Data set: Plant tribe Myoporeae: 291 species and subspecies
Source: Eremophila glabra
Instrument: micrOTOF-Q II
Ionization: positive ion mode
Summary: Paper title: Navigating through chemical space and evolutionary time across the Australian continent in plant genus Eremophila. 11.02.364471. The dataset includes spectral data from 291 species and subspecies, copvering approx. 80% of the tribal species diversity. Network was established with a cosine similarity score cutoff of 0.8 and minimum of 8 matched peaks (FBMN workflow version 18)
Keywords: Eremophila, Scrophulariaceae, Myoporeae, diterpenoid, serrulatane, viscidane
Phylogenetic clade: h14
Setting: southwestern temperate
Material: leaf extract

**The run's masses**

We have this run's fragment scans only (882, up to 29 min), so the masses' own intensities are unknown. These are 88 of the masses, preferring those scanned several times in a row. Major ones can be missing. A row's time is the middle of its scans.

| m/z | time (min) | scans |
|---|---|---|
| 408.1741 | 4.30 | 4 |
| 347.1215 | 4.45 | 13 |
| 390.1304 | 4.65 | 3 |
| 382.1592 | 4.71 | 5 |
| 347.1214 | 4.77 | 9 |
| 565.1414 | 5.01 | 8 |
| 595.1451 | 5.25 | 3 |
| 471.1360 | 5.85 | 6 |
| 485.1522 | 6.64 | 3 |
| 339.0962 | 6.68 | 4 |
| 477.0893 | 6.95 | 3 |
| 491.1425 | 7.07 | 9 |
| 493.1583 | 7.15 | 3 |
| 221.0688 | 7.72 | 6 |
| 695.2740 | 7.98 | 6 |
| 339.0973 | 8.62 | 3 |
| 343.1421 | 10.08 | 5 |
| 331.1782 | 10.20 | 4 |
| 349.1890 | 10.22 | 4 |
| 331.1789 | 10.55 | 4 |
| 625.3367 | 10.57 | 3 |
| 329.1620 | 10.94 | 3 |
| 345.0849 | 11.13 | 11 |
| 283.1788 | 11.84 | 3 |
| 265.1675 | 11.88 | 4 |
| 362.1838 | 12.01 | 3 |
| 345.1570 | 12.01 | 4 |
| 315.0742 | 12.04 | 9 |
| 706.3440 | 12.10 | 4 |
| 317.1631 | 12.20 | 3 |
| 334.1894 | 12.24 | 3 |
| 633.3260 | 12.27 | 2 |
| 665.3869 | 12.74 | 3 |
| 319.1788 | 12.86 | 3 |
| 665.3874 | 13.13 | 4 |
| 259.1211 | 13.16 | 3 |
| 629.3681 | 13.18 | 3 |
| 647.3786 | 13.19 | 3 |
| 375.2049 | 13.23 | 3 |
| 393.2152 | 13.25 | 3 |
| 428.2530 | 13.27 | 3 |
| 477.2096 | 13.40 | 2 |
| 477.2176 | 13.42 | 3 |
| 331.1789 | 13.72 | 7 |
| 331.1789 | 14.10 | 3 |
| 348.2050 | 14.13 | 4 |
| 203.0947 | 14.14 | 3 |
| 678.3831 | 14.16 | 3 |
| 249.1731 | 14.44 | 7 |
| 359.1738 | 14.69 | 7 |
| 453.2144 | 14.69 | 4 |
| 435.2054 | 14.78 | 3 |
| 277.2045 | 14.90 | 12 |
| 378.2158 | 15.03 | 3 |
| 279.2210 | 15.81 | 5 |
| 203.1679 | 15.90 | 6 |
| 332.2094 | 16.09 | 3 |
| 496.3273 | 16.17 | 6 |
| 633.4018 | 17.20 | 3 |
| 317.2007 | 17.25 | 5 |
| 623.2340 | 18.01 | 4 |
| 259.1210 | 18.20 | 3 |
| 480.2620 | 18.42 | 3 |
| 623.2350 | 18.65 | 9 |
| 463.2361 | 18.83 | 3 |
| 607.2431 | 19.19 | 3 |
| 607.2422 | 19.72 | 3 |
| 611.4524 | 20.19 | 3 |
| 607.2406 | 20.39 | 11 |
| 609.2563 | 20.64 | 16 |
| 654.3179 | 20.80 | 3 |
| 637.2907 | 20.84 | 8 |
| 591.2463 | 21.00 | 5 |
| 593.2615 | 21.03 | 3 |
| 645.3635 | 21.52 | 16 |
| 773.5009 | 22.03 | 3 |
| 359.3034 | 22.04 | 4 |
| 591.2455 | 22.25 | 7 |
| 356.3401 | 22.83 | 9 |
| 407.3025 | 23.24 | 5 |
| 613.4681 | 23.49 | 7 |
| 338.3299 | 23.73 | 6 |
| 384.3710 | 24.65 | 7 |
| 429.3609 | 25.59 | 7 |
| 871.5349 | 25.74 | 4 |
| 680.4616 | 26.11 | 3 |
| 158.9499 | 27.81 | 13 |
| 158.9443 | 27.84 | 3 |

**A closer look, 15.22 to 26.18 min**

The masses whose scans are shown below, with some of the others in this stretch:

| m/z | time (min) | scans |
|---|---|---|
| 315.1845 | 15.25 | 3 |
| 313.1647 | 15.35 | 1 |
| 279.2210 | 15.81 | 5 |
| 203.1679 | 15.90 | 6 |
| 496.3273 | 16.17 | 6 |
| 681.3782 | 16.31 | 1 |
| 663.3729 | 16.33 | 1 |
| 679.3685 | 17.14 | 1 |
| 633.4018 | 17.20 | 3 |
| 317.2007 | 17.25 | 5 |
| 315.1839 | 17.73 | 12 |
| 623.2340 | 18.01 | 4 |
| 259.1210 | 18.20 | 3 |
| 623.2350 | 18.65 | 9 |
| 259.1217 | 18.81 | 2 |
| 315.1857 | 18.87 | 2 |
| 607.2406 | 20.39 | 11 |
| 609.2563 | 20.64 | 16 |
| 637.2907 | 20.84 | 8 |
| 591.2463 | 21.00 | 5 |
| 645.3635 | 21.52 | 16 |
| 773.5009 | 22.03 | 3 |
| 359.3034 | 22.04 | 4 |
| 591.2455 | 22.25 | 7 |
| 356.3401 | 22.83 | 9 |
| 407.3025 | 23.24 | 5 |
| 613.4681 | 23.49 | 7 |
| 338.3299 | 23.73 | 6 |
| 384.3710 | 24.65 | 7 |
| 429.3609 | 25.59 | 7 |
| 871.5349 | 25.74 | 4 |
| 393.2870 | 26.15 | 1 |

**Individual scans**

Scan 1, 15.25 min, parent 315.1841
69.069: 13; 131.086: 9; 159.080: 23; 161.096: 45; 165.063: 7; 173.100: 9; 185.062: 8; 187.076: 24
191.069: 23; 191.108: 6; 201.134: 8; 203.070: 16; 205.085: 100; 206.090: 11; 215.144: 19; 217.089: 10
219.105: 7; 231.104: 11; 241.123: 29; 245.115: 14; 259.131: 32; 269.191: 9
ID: Likely calcium adduct ion: CaC13H32O4Na+. Confidence 0.65.

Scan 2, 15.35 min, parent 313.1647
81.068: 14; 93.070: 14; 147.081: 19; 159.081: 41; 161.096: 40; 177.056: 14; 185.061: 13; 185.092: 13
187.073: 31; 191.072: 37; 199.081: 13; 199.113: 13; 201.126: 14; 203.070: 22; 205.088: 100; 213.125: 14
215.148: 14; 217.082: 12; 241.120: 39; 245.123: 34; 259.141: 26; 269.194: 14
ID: Ion formula probably C16H25O6+. Much of the strong signal is not assigned to this ion.

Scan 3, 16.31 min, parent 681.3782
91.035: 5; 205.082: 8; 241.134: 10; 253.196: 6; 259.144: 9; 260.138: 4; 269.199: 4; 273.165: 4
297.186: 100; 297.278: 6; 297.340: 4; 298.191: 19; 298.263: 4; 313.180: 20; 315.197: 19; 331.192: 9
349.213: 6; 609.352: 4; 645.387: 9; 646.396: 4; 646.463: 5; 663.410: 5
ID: Ion formula probably C36H57O12+. This scan alone may not settle the call. Confidence 0.67.
Peaks:
  349.213 = C24H29O2+
  331.192 = C20H27O4+
  315.197 = C20H27O3+
  313.180 = C20H25O3+
  297.278 = C19H37O2+
  297.186 = C20H25O2+
  273.165 = C21H21+
  253.196 = C19H25+

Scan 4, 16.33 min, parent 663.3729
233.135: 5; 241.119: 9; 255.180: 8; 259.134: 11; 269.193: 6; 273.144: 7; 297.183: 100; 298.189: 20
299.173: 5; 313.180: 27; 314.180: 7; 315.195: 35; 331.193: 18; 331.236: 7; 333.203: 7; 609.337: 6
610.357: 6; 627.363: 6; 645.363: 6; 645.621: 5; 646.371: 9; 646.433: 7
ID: Ion formula probably C36H55O11+. This ion alone may not settle the call. Confidence 0.51.
Peaks:
  645.363 = C36H53O10+
  609.337 = C36H49O8+
  333.203 = C20H29O4+
  331.193 = C20H27O4+
  315.195 = C20H27O3+
  313.180 = C20H25O3+
  297.183 = C20H25O2+
  259.134 = C16H19O3+
  241.119 = C16H17O2+
  233.135 = C18H17+

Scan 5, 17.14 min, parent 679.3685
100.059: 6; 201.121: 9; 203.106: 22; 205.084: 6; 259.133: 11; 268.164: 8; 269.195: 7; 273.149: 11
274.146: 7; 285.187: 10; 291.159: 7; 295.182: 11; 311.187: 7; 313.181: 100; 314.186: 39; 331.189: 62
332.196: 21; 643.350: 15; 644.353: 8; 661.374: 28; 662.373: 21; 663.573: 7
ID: Ion formula probably C36H55O12+. Confidence 0.53.
Peaks:
  643.350 = C36H51O10+
  331.189 = C20H27O4+
  313.181 = C20H25O3+
  311.187 = C17H27O5+
  291.159 = C17H23O4+
  285.187 = C19H25O2+
  273.149 = C17H21O3+
  259.133 = C16H19O3+
  205.084 = C12H13O3+
  203.106 = C13H15O2+

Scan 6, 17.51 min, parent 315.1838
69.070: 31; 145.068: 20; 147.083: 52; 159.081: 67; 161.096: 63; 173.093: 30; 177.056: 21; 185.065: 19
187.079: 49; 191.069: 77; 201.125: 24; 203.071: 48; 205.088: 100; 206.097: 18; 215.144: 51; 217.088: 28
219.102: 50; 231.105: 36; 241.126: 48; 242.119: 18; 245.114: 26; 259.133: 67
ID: Likely calcium adduct ion: CaC15H31O4+. Confidence 0.64.

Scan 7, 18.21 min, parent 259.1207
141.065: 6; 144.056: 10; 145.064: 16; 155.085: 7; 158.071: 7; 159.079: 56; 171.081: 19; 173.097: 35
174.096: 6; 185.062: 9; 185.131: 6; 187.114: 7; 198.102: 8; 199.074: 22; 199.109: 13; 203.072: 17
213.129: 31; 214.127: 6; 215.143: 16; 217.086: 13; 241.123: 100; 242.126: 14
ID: Likely calcium adduct ion: CaC12H22NONa+. Confidence 0.67.

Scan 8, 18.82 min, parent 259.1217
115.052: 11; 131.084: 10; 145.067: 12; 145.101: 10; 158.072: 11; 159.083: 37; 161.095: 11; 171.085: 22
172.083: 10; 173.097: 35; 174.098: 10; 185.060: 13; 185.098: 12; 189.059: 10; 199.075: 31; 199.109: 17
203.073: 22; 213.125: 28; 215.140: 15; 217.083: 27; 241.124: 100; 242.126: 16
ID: Likely calcium adduct ion: CaC11H23O4+. Confidence 0.65.

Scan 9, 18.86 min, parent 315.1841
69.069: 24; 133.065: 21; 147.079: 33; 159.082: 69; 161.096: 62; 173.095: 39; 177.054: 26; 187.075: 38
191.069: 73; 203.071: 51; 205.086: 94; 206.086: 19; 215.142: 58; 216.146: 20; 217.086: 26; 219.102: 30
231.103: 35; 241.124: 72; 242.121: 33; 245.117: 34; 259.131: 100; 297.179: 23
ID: Likely calcium adduct ion: CaC15H31O4+. Confidence 0.64.

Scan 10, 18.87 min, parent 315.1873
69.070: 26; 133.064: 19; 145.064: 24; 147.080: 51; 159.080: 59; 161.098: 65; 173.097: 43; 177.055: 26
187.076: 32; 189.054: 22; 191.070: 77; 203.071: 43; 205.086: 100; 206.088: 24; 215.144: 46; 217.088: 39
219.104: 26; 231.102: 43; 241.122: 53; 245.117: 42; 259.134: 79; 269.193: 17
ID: Likely calcium adduct ion: CaC15H31O4+. Confidence 0.64.

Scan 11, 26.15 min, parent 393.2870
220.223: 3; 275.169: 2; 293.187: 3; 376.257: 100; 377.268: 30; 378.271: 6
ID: [M+NH4]+ of C21H33N3O3; best candidate, uncertain: CC(C)(C)C(=O)Nc1cc(NC(=O)C(C)(C)C)cc(NC(=O)C(C)(C)C)c1. Confidence 0.65.
Peaks:
  376.257 = C21H34N3O3+
Possible structures for C21H33N3O3 [M+NH4]+ (probability):
  CC(C)(C)C(=O)Nc1cc(NC(=O)C(C)(C)C)cc(NC(=O)C(C)(C)C)c1: 65%
  N-[3,5-bis(2-methylbutanoylamino)phenyl]-2-methylbutanamide, CCC(C)C(=O)Nc1cc(NC(=O)C(C)CC)cc(NC(=O)C(C)CC)c1: 5%
  none of these: 30%

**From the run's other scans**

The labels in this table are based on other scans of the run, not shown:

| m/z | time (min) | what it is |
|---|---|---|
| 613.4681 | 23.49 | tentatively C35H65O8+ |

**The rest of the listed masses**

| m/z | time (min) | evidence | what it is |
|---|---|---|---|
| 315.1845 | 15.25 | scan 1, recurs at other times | probably a calcium adduct ion (perhaps background, or a peak's tail) |
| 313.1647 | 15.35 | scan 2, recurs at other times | tentatively C16H25O6+ (the spectrum may be mixed) (perhaps background, or a peak's tail) |
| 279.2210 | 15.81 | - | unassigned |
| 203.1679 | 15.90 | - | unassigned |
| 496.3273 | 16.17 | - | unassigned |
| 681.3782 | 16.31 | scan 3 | tentatively C36H57O12+ |
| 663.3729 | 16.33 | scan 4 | tentatively C36H55O11+ |
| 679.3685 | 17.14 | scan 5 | tentatively C36H55O12+ |
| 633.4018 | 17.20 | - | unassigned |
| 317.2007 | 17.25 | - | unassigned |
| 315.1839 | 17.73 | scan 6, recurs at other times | probably a calcium adduct ion (perhaps background, or a peak's tail) |
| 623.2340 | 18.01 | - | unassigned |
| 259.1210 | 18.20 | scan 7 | probably a calcium adduct ion |
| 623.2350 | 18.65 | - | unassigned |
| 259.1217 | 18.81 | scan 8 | probably a calcium adduct ion |
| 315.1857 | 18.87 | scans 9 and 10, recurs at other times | probably a calcium adduct ion (perhaps background, or a peak's tail) |
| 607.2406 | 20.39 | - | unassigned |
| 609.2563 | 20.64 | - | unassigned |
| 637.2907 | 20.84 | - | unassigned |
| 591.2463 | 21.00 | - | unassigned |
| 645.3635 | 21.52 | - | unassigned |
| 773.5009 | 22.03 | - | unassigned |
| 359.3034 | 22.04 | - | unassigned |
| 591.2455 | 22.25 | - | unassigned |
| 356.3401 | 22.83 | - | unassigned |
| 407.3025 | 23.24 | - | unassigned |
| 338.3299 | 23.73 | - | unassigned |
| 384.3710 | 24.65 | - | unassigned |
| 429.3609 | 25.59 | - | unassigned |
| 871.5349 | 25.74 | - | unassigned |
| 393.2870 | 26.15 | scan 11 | tentatively CC(C)(C)C(=O)Nc1cc(NC(=O)C(C)(C)C)cc(NC(=O)C(C)(C)C)c1, C21H33N3O3 [M+NH4]+, usually a lab contaminant |